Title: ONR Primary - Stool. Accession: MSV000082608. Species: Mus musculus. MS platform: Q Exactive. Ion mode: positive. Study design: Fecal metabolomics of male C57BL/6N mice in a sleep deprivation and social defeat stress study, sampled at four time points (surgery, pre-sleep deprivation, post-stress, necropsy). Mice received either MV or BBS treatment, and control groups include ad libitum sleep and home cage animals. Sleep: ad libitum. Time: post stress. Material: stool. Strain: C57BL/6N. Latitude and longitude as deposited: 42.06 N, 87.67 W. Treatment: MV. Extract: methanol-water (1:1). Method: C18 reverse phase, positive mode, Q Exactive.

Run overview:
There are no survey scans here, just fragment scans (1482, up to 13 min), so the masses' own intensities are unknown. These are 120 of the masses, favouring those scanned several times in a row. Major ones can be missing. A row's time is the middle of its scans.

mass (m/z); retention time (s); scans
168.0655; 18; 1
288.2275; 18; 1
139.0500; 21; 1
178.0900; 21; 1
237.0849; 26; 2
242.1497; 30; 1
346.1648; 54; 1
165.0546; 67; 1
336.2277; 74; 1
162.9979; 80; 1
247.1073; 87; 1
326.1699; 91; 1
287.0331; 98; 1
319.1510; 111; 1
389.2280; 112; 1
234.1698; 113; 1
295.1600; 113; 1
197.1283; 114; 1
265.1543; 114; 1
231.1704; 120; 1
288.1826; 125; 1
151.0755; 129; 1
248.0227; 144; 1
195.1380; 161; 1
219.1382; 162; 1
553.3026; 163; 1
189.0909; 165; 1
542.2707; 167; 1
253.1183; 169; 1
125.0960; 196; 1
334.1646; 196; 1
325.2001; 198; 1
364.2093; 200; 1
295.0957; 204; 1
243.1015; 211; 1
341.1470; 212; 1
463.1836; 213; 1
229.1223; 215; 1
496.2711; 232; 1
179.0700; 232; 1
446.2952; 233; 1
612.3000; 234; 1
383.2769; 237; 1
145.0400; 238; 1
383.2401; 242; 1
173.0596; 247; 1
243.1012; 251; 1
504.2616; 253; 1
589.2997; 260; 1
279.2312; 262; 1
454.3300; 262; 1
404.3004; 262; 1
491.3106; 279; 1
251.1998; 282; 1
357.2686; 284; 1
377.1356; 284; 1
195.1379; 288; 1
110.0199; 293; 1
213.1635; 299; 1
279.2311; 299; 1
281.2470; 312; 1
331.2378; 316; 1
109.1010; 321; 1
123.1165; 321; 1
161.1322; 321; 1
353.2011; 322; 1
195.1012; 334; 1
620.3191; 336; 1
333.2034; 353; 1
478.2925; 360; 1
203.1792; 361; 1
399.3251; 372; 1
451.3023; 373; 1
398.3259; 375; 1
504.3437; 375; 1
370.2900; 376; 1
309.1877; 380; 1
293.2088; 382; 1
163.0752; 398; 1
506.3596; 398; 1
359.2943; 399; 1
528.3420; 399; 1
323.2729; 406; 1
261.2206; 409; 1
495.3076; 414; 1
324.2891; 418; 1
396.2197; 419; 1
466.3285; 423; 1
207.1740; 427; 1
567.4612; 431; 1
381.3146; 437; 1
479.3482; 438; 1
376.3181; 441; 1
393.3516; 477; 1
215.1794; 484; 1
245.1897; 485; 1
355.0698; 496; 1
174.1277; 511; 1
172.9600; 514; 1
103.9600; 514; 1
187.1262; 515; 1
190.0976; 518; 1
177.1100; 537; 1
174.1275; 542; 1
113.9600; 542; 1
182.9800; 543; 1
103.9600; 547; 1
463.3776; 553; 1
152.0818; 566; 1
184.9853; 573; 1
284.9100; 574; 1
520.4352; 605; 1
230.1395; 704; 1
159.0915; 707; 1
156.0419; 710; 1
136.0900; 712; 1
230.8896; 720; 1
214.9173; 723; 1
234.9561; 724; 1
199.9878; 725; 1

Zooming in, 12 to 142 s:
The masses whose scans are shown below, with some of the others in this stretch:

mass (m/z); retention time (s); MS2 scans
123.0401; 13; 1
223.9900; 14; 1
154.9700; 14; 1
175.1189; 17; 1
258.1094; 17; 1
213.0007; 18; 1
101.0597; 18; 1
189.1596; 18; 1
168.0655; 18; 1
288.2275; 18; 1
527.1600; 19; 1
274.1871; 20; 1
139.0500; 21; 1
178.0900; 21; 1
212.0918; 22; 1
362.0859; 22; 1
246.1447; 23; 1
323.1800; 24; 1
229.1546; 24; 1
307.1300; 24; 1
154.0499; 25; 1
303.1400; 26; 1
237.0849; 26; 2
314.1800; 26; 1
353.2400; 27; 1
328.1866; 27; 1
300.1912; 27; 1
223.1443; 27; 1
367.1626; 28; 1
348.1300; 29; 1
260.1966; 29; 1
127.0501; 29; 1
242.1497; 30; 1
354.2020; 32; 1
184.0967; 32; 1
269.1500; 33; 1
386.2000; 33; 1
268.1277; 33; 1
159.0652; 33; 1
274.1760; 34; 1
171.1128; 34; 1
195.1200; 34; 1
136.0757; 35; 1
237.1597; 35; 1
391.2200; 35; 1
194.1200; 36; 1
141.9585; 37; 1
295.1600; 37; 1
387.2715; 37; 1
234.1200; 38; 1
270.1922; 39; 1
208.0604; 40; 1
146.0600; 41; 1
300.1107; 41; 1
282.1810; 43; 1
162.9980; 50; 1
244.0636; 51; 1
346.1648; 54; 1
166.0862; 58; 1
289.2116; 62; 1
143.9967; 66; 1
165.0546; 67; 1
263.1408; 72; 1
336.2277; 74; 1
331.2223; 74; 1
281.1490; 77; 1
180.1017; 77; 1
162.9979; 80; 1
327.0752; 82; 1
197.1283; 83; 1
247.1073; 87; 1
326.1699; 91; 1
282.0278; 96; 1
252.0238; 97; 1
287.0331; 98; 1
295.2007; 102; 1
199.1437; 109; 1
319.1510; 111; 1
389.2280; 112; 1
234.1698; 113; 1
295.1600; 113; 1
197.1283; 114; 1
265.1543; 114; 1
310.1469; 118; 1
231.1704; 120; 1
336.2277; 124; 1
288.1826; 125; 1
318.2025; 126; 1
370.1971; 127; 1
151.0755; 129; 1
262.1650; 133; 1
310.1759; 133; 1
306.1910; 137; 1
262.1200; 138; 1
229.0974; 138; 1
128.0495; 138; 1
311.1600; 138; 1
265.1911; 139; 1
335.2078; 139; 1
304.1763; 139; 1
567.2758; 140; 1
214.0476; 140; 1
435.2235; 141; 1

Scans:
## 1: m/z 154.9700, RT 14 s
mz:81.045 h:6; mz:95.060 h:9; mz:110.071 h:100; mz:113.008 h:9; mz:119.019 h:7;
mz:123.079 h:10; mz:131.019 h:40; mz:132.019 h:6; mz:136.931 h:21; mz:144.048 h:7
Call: No annotation.

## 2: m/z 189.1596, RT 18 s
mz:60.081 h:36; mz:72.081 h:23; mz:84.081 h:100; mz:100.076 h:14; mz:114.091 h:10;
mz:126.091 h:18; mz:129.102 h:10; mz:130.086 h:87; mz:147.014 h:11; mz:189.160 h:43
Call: Ion formula C9H21N2O2+; adduct and structure open. A better scan would help confirm this. (p = 0.98).
Peak assignments: 189.160 C9H21N2O2+ precursor; 130.086 C6H12NO2+ loss of C3H9N; 129.102 C6H13N2O+ loss of C3H8O; 126.091 C7H12NO+; 114.091 C6H12NO+ loss of C3H9NO; 100.076 C5H10NO+ loss of C4H11NO; 84.081 C5H10N+; 72.081 C4H10N+; 60.081 C3H10N+

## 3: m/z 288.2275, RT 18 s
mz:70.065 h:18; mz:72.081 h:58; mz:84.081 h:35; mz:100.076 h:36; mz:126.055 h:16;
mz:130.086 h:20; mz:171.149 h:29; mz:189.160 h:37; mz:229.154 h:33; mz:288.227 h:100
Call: Tentative composition C14H30N3O3+. (p = 0.58).
Peak assignments: 288.227 C14H30N3O3+ precursor; 229.154 C11H21N2O3+ loss of C3H9N; 189.160 C9H21N2O2+ loss of C5H9NO; 171.149 C9H19N2O+; 130.086 C6H12NO2+; 126.055 C6H8NO2+; 100.076 C5H10NO+; 84.081 C5H10N+; 72.081 C4H10N+; 70.065 C4H8N+

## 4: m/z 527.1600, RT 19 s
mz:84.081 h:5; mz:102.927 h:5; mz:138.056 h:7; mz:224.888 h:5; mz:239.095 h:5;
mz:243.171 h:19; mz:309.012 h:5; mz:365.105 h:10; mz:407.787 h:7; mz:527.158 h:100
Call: Low-mass fragments fit 138.056 C7H8NO2+, 84.081 C5H10N+. Possible markers: 84.081 (lysine or pipecolate immonium).

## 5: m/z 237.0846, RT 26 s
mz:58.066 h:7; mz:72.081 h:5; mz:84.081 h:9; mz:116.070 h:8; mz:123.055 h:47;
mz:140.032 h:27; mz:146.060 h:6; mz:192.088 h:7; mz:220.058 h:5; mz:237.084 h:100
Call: Tentative composition C9H14N2NaO4+. (p = 0.74).
Peak assignments: 237.084 C9H14N2NaO4+ precursor; 220.058 C9H11NNaO4+ loss of NH3; 146.060 C9H8NO+; 140.032 C4H7NNaO3+ loss of C5H7NO; 123.055 C6H7N2O+; 116.070 C5H10NO2+; 84.081 C5H10N+; 72.081 C4H10N+; 58.066 C3H8N+

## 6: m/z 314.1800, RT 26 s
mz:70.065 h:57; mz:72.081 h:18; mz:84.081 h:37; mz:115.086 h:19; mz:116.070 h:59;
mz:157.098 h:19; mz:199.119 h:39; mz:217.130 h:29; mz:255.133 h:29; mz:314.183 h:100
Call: Low-mass fragments fit 116.070 C5H10NO2+, 115.086 C5H11N2O+, 84.081 C5H10N+, 72.081 C4H10N+, 70.065 C4H8N+. Possible markers: 84.081 (lysine or pipecolate immonium), 70.065 (proline immonium).

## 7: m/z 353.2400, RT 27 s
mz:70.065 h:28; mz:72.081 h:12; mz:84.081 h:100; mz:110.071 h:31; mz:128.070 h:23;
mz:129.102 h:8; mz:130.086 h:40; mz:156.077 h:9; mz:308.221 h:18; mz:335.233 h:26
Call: Low-mass fragments fit 130.086 C6H12NO2+, 129.102 C6H13N2O+, 128.070 C6H10NO2+, 110.071 C5H8N3+, 84.081 C5H10N+, 72.081 C4H10N+, 70.065 C4H8N+. Possible markers: 110.071 (histidine immonium), 84.081 (lysine or pipecolate immonium), 70.065 (proline immonium). Formula candidates: C14H33N4O6+, score 0.22.

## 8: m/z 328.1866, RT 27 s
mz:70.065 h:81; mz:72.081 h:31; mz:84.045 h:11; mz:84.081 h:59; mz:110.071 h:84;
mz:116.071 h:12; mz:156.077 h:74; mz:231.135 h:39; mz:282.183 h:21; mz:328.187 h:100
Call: Tentative composition C15H26N3O5+. (p = 0.66).
Peak assignments: 328.187 C15H26N3O5+ precursor; 231.135 C10H19N2O4+ loss of C5H7NO; 156.077 C6H10N3O2+; 116.071 C5H10NO2+; 110.071 C5H8N3+; 84.081 C5H10N+; 84.045 C4H6NO+; 72.081 C4H10N+; 70.065 C4H8N+

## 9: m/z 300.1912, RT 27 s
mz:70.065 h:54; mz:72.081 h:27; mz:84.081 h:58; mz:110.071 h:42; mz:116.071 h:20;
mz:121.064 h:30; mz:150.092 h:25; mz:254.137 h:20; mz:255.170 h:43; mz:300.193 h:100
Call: Tentative composition C14H26N3O4+. A better scan would help confirm this. (p = 0.78).
Peak assignments: 300.193 C14H26N3O4+ precursor; 255.170 C13H23N2O3+ loss of CH3NO; 150.092 C9H12NO+; 121.064 C8H9O+; 116.071 C5H10NO2+; 110.071 C5H8N3+; 84.081 C5H10N+; 72.081 C4H10N+; 70.065 C4H8N+

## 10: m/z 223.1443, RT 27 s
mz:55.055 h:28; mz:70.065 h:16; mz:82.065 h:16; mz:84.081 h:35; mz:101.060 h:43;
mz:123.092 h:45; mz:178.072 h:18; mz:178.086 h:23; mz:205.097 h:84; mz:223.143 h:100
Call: Tentative composition C12H19N2O2+. (p = 0.64).
Peak assignments: 223.143 C12H19N2O2+ precursor; 178.086 C10H12NO2+ loss of C2H7N; 123.092 C7H11N2+; 101.060 C5H9O2+; 84.081 C5H10N+; 82.065 C5H8N+; 70.065 C4H8N+; 55.055 C4H7+

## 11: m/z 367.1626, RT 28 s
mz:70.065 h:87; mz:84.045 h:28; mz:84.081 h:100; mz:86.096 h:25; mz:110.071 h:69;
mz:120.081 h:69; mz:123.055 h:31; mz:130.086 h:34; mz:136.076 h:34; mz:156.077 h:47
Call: C16H23N4O6+; most likely C16H22N4O6 as [M+H]+. No structure assigned. (p = 0.89).
Peak assignments: 156.077 C6H10N3O2+; 136.076 C8H10NO+; 130.086 C6H12NO2+; 123.055 C6H7N2O+; 120.081 C8H10N+; 110.071 C5H8N3+; 86.096 C5H12N+; 84.081 C5H10N+; 84.045 C4H6NO+; 70.065 C4H8N+
Possible structures for C16H22N4O6 [M+H]+ (probability): Phe-Ser-Asn, NC(=O)CC(NC(=O)C(CO)NC(=O)C(N)Cc1ccccc1)C(=O)O 6%; Ser-Phe-Asn, NC(=O)CC(NC(=O)C(Cc1ccccc1)NC(=O)C(N)CO)C(=O)O 4%; Asn-Phe-Ser, NC(=O)CC(N)C(=O)NC(Cc1ccccc1)C(=O)NC(CO)C(=O)O 3%; something else 87%

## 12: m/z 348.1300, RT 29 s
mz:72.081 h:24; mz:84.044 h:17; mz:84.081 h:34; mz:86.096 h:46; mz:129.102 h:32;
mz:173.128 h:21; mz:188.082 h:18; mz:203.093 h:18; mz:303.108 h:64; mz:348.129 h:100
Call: Precursor loses CH3NO to 303.108. Low-mass fragments fit 173.128 C8H17N2O2+, 129.102 C6H13N2O+, 86.096 C5H12N+, 84.081 C5H10N+, 84.044 C4H6NO+, 72.081 C4H10N+. Possible markers: 86.096 (leucine or isoleucine immonium), 84.081 (lysine or pipecolate immonium), 84.044 (glutamate or glutamine fragment). Formula candidates: C15H18N5O5+, score 0.44.

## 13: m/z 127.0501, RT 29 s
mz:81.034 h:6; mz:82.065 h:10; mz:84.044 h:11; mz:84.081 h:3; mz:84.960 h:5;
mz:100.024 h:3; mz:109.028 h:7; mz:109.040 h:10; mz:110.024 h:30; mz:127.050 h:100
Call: Likely Thymine, Cc1cnc(O)nc1O (C5H6N2O2, [M+H]+). (p = 0.87). Likely class: Diazines.
Peak assignments: 127.050 C5H7N2O2+ precursor; 110.024 C5H4NO2+ loss of NH3; 109.040 C5H5N2O+ loss of H2O; 84.044 C4H6NO+ loss of HNCO
Possible structures for C5H6N2O2 [M+H]+ (probability): Thymine, Cc1cnc(O)nc1O 87%; something else 13%

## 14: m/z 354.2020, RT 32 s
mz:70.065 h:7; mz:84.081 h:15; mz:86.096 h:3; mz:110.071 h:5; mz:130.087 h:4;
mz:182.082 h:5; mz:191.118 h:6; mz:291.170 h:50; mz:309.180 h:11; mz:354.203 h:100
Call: Tentative composition C17H28N3O5+. (p = 0.64).
Peak assignments: 354.203 C17H28N3O5+ precursor; 309.180 C16H25N2O4+ loss of CH3NO; 291.170 C16H23N2O3+ loss of CH5NO2; 191.118 C11H15N2O+; 182.082 C9H12NO3+; 130.087 C6H12NO2+; 110.071 C5H8N3+; 86.096 C5H12N+; 84.081 C5H10N+; 70.065 C4H8N+

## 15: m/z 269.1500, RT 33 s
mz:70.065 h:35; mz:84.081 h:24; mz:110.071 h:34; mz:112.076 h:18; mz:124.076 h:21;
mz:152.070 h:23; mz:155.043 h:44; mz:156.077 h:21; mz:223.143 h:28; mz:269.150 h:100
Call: Tentative composition C13H21N2O4+. (p = 0.70).
Peak assignments: 269.150 C13H21N2O4+ precursor; 223.143 C12H19N2O2+ loss of CH2O2; 152.070 C8H10NO2+; 124.076 C7H10NO+; 112.076 C6H10NO+; 84.081 C5H10N+; 70.065 C4H8N+
Possible structures for C13H20N2O4 [M+H]+ (probability): Cc1ncc(CO)c(CNC(C(=O)O)C(C)C)c1O 21%; something else 79%

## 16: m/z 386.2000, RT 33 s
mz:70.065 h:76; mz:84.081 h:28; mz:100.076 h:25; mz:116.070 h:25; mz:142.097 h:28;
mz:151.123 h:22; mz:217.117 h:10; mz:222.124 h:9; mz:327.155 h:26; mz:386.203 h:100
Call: Low-mass fragments fit 151.123 C9H15N2+, 142.097 C6H12N3O+, 116.070 C5H10NO2+, 100.076 C5H10NO+, 84.081 C5H10N+, 70.065 C4H8N+. Possible markers: 84.081 (lysine or pipecolate immonium), 70.065 (proline immonium).

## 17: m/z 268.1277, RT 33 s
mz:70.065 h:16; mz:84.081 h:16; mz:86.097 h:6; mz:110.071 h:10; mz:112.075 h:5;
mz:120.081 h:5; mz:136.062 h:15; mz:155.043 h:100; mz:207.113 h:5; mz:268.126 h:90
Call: Tentative composition C10H19N3NaO4+. Another ion of the same compound would help confirm this. (p = 0.54).
Peak assignments: 268.126 C10H19N3NaO4+ precursor; 155.043 C4H8N2NaO3+; 120.081 C8H10N+; 112.075 C6H10NO+; 110.071 C5H8N3+; 86.097 C5H12N+; 84.081 C5H10N+; 70.065 C4H8N+

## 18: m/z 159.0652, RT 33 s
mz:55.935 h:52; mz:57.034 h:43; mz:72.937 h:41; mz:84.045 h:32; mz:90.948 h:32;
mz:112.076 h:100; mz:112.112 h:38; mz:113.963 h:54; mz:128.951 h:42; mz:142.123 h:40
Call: Low-mass fragments fit 84.045 C4H6NO+, 57.034 C3H5O+. Possible markers: 84.045 (glutamate or glutamine fragment).

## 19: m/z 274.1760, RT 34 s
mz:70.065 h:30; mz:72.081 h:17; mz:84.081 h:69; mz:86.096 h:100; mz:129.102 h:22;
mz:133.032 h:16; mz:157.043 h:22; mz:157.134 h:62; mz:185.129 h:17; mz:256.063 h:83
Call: Tentative composition C12H24N3O4+. Another ion of the same compound would help confirm this. (p = 0.89).
Peak assignments: 185.129 C9H17N2O2+ loss of C3H7NO2; 157.134 C8H17N2O+; 129.102 C6H13N2O+; 86.096 C5H12N+; 84.081 C5H10N+; 72.081 C4H10N+; 70.065 C4H8N+

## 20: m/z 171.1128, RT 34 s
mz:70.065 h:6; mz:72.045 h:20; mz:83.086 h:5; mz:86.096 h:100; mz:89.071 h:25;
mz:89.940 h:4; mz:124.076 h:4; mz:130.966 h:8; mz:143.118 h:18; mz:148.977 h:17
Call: C8H15N2O2+; most likely C8H14N2O2 as [M+H]+. No structure assigned. (p = 0.71).
Peak assignments: 143.118 C7H15N2O+ loss of CO; 124.076 C7H10NO+ loss of CH5NO; 89.071 C3H9N2O+ loss of C5H6O; 86.096 C5H12N+ loss of C3H3NO2; 83.086 C6H11+ loss of C2H4N2O2; 72.045 C3H6NO+ loss of C5H9NO; 70.065 C4H8N+
Possible structures for C8H14N2O2 [M+H]+ (probability): 2-methyl-5-propan-2-yl-2,5-dihydropyrazine-3,6-diol, CC1N=C(O)C(C(C)C)N=C1O 6%; 3-(2-methylpropyl)piperazine-2,5-dione, CC(C)CC1NC(=O)CNC1=O 4%; something else 90%

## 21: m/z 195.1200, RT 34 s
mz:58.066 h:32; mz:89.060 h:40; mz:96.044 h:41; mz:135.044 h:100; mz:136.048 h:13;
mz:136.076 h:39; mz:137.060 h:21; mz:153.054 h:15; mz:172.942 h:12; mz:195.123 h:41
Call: Tentative composition C11H16NO2+. The selected precursor is its M+1 isotope peak. (p = 0.64)

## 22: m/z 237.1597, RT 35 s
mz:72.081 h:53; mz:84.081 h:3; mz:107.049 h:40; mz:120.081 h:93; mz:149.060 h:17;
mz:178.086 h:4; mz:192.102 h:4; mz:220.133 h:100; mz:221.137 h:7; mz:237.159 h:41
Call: [M+H]+ of C13H20N2O2; best candidate, uncertain: N-(4-aminobutyl)-3-(4-hydroxyphenyl)propanimidic acid, NCCCCNC(=O)CCc1ccc(O)cc1. (p = 0.65).
Peak assignments: 237.159 C13H21N2O2+ precursor; 220.133 C13H18NO2+ loss of NH3; 149.060 C9H9O2+ loss of C4H12N2; 120.081 C8H10N+; 107.049 C7H7O+; 72.081 C4H10N+
Possible structures for C13H20N2O2 [M+H]+ (probability): N-(4-aminobutyl)-3-(4-hydroxyphenyl)propanimidic acid, NCCCCNC(=O)CCc1ccc(O)cc1 65%; N-(4-aminobutyl)-3-(2-hydroxyphenyl)propanamide, NCCCCNC(=O)CCc1ccccc1O 3%; something else 32%

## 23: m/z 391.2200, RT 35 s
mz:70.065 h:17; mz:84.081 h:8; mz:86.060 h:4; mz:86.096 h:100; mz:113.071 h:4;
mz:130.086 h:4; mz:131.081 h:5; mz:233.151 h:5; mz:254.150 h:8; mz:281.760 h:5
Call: Low-mass fragments fit 86.096 C5H12N+, 84.081 C5H10N+, 70.065 C4H8N+. Possible markers: 86.096 (leucine or isoleucine immonium), 70.065 (proline immonium). Formula candidates: C19H32N2NaO5+, score 0.19.

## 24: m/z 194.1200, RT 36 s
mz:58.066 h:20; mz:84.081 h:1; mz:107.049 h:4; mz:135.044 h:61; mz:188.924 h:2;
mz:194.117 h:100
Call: C11H16NO2+; most likely C11H15NO2 as [M+H]+. No structure assigned. (p = 0.90).
Peak assignments: 194.117 C11H16NO2+ precursor; 135.044 C8H7O2+ loss of C3H9N; 107.049 C7H7O+ loss of C4H9NO; 58.066 C3H8N+
Possible structures for C11H15NO2 [M+H]+ (probability): Butyl 4-aminobenzoate, CCCCOC(=O)c1ccc(N)cc1 30%; pentyl pyridine-4-carboxylate, CCCCCOC(=O)c1ccncc1 7%; something else 63%

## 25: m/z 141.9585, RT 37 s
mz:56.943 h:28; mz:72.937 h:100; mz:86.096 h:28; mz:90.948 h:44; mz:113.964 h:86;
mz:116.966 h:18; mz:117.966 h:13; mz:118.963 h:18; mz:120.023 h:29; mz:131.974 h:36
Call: Likely inorganic or metal-containing ion. (p = 0.80)

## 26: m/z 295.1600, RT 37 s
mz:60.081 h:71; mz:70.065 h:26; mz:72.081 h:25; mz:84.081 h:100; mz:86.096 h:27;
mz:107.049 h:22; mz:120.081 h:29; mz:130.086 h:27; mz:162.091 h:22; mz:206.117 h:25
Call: Low-mass fragments fit 130.086 C6H12NO2+, 120.081 C8H10N+, 86.096 C5H12N+, 84.081 C5H10N+, 72.081 C4H10N+, 70.065 C4H8N+, 60.081 C3H10N+. Possible markers: 120.081 (phenylalanine immonium), 86.096 (leucine or isoleucine immonium), 84.081 (lysine or pipecolate immonium).

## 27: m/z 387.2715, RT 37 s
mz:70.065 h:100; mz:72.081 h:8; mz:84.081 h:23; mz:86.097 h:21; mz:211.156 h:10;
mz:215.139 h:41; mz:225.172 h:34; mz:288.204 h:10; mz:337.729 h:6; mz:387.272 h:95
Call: C17H35N6O4+; most likely C17H34N6O4 as [M+H]+. No structure assigned. A better scan would help confirm this. (p = 0.74).
Peak assignments: 387.272 C17H35N6O4+ precursor; 288.204 C12H26N5O3+ loss of C5H9NO; 215.139 C10H19N2O3+; 86.097 C5H12N+; 84.081 C5H10N+; 72.081 C4H10N+; 70.065 C4H8N+

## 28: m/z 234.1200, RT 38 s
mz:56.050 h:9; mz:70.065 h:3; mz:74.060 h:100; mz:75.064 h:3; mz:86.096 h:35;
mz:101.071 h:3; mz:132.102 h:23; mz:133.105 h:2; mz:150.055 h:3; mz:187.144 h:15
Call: Low-mass fragments fit 132.102 C6H14NO2+, 86.096 C5H12N+, 74.060 C3H8NO+, 56.050 C3H6N+. Possible markers: 86.096 (leucine or isoleucine immonium).

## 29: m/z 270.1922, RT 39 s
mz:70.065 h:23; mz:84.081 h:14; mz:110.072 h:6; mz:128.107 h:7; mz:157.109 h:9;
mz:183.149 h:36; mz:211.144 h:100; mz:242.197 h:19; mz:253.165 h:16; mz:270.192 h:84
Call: Tentatively cyclo(L-Leu-Arg), CC(C)CC1NC(=O)C(CCCNC(=N)N)NC1=O or a related isomer (C12H23N5O2, [M+H]+). (p = 0.51). Likely class: Carboxylic acids and derivatives.
Peak assignments: 270.192 C12H24N5O2+ precursor; 253.165 C12H21N4O2+ loss of NH3; 242.197 C11H24N5O+ loss of CO; 211.144 C11H19N2O2+ loss of CH5N3; 183.149 C10H19N2O+ loss of C2H5N3O; 157.109 C6H13N4O+; 128.107 C7H14NO+; 110.072 C5H8N3+; 84.081 C5H10N+; 70.065 C4H8N+
Possible structures for C12H23N5O2 [M+H]+ (probability): cyclo(L-Leu-Arg), CC(C)CC1NC(=O)C(CCCNC(=N)N)NC1=O 44%; CCC(C)C1NC(=O)C(CCCNC(=N)N)NC1=O (in silico) 7%; something else 49%

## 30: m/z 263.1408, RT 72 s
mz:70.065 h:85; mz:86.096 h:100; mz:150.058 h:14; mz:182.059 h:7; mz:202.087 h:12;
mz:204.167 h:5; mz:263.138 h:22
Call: C11H23N2O3S+; most likely C11H22N2O3S as [M+H]+. No structure assigned. (p = 0.91).
Peak assignments: 150.058 C5H12NO2S+; 86.096 C5H12N+; 70.065 C4H8N+
Possible structures for C11H22N2O3S [M+H]+ (probability): Leu-met, CSCCC(NC(=O)C(N)CC(C)C)C(=O)O 17%; H-Ile-Met-OH, CCC(C)C(N)C(=O)NC(CCSC)C(=O)O 7%; something else 76%

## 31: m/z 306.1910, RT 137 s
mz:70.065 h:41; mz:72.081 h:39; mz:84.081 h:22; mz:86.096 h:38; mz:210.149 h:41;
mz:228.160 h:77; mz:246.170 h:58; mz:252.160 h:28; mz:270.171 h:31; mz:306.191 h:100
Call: C14H28NO6+; most likely C14H27NO6 as [M+H]+. No structure assigned. (p = 0.71).
Peak assignments: 306.191 C14H28NO6+ precursor; 252.160 C14H22NO3+ loss of 3 H2O; 246.170 C12H24NO4+ loss of C2H4O2; 228.160 C12H22NO3+ loss of C2H6O3; 210.149 C12H20NO2+; 86.096 C5H12N+; 84.081 C5H10N+; 72.081 C4H10N+; 70.065 C4H8N+

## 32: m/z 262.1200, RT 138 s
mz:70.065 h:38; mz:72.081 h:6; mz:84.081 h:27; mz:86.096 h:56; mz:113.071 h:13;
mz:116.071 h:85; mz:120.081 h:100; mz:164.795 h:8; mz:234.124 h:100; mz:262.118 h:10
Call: Low-mass fragments fit 120.081 C8H10N+, 116.071 C5H10NO2+, 113.071 C5H9N2O+, 86.096 C5H12N+, 84.081 C5H10N+, 72.081 C4H10N+, 70.065 C4H8N+. Possible markers: 120.081 (phenylalanine immonium), 86.096 (leucine or isoleucine immonium), 84.081 (lysine or pipecolate immonium).

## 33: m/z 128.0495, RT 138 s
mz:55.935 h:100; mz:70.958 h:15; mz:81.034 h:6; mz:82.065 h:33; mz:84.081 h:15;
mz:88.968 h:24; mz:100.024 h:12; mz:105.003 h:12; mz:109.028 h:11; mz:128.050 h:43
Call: Tentative composition C9H6N+. Another ion of the same compound would help confirm this. Some main peaks are unassigned, so the spectrum may be mixed.

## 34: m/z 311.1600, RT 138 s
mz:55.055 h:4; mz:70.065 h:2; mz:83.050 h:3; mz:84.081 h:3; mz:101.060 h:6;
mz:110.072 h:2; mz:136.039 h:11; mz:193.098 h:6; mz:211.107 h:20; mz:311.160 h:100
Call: Tentative composition C15H23N2O5+. A better scan would help confirm this. (p = 0.69).
Peak assignments: 311.160 C15H23N2O5+ precursor; 211.107 C10H15N2O3+; 136.039 C7H6NO2+; 101.060 C5H9O2+; 84.081 C5H10N+; 83.050 C5H7O+; 70.065 C4H8N+; 55.055 C4H7+

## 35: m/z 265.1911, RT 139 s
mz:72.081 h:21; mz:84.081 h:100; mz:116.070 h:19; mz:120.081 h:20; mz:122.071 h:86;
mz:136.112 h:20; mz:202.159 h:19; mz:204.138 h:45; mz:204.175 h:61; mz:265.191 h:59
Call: Tentative composition C15H25N2O2+. (p = 0.79). Likely class: Carboxylic acids and derivatives.
Peak assignments: 265.191 C15H25N2O2+ precursor; 204.175 C14H22N+ loss of CH3NO2; 204.138 C13H18NO+ loss of C2H7NO; 202.159 C14H20N+ loss of CH5NO2; 136.112 C9H14N+; 120.081 C8H10N+; 116.070 C5H10NO2+; 84.081 C5H10N+; 72.081 C4H10N+

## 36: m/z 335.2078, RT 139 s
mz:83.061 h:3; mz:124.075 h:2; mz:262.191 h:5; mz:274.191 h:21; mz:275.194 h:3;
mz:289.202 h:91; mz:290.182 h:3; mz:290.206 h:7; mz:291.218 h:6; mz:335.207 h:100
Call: Precursor loses CH2O2 to 289.202. Formula candidates: C17H27N4O3+, score 0.82. If right, neutral C17H26N4O3, [M+H]+. If C17H27N4O3+: fragment formulas: 291.218 C16H27N4O+, 289.202 C16H25N4O+, 274.191 C16H24N3O+, 262.191 C15H24N3O+.

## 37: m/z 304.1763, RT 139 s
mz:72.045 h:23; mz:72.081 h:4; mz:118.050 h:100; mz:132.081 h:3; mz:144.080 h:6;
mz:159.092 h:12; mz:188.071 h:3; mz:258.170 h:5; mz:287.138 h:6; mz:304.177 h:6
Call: Tentative composition C14H26NO6+. (p = 0.62).
Peak assignments: 304.177 C14H26NO6+ precursor; 258.170 C13H24NO4+ loss of CH2O2; 144.080 C10H10N+; 118.050 C4H8NO3+; 72.081 C4H10N+; 72.045 C3H6NO+
Possible structures for C14H25NO6 [M+H]+ (probability): CC(C)(C)OC(=O)CN(CC(=O)O)CC(=O)OC(C)(C)C 23%; something else 77%

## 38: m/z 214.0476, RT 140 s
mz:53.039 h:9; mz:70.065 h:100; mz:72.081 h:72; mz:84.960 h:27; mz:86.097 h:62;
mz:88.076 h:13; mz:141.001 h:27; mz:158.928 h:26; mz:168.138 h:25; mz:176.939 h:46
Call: Low-mass fragments fit 88.076 C4H10NO+, 72.081 C4H10N+, 70.065 C4H8N+, 53.039 C4H5+. Possible markers: 70.065 (proline immonium). Formula candidates: C5H13NO6P+, score 0.30.

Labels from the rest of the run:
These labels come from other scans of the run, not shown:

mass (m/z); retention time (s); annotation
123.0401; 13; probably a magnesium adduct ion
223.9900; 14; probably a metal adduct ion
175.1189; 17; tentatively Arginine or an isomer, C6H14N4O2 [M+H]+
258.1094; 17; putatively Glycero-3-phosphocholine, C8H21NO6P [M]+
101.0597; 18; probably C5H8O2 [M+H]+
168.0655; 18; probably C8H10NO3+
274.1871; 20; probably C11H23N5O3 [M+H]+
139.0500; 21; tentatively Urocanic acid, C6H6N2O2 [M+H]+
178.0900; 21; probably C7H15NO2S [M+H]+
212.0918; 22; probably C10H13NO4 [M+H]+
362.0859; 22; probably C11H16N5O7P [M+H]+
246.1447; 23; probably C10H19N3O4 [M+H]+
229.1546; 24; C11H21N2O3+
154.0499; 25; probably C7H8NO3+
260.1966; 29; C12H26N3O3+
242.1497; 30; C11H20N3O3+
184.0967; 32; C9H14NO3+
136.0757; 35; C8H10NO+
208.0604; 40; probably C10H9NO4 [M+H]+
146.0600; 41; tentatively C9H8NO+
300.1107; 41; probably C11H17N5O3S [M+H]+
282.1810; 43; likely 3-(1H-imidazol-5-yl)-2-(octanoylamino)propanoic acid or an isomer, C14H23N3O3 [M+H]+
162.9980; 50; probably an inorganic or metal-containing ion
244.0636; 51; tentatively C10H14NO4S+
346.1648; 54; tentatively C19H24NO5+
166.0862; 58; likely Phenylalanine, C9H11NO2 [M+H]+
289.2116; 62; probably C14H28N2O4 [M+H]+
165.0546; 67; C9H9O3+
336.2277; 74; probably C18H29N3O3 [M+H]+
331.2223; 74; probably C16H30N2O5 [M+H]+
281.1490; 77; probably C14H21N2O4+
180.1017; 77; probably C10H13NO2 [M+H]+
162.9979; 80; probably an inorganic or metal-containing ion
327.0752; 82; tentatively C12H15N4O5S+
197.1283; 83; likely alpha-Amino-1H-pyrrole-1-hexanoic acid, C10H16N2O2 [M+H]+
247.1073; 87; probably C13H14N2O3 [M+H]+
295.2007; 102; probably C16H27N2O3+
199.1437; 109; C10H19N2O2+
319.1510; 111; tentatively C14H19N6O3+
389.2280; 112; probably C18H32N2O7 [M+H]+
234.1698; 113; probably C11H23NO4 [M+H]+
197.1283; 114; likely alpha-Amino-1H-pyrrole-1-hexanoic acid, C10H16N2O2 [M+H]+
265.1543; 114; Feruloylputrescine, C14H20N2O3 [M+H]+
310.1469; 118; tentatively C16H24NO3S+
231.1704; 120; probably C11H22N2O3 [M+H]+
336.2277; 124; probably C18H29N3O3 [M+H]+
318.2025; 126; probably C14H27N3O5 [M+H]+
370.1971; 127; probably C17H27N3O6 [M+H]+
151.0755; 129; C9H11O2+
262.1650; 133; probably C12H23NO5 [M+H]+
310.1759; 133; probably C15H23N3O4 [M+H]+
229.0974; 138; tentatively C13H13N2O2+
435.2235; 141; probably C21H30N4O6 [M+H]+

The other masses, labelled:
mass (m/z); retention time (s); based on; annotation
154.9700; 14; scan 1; unknown
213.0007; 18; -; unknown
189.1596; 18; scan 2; probably C9H21N2O2+
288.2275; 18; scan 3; tentatively C14H30N3O3+
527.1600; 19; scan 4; unknown
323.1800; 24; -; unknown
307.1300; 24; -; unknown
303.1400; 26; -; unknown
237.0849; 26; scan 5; tentatively C9H14N2NaO4+
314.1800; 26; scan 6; unknown
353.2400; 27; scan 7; unknown
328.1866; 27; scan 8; tentatively C15H26N3O5+
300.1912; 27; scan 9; tentatively C14H26N3O4+
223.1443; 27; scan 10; tentatively C12H19N2O2+
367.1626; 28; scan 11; probably C16H22N4O6 [M+H]+
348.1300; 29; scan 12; unknown
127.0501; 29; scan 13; likely Thymine, C5H6N2O2 [M+H]+
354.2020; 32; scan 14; tentatively C17H28N3O5+
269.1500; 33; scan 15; tentatively C13H21N2O4+
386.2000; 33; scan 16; unknown
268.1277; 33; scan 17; tentatively C10H19N3NaO4+
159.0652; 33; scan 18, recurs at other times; unknown (perhaps background, or a peak's tail)
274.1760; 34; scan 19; tentatively C12H24N3O4+
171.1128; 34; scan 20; probably C8H14N2O2 [M+H]+
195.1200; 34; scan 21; perhaps an isotope peak of C11H16NO2+
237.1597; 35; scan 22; tentatively N-(4-aminobutyl)-3-(4-hydroxyphenyl)propanimidic acid, C13H20N2O2 [M+H]+
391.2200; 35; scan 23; unknown
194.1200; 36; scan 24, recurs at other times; probably C11H15NO2 [M+H]+ (perhaps background, or a peak's tail)
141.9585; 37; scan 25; probably an inorganic or metal-containing ion
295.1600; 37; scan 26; unknown
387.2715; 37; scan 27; probably C17H34N6O4 [M+H]+
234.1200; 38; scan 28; unknown
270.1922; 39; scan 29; tentatively cyclo(L-Leu-Arg) or an isomer, C12H23N5O2 [M+H]+
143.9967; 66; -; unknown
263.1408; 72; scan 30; probably C11H22N2O3S [M+H]+
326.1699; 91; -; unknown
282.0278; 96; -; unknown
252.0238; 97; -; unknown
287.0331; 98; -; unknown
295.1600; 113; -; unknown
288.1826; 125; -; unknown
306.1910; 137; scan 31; probably C14H27NO6 [M+H]+
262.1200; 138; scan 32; unknown
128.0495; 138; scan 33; tentatively C9H6N+ (the spectrum may be mixed)
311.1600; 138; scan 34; tentatively C15H23N2O5+
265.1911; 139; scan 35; tentatively C15H25N2O2+
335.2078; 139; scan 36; unknown
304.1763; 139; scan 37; tentatively C14H26NO6+
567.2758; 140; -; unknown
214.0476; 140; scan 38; unknown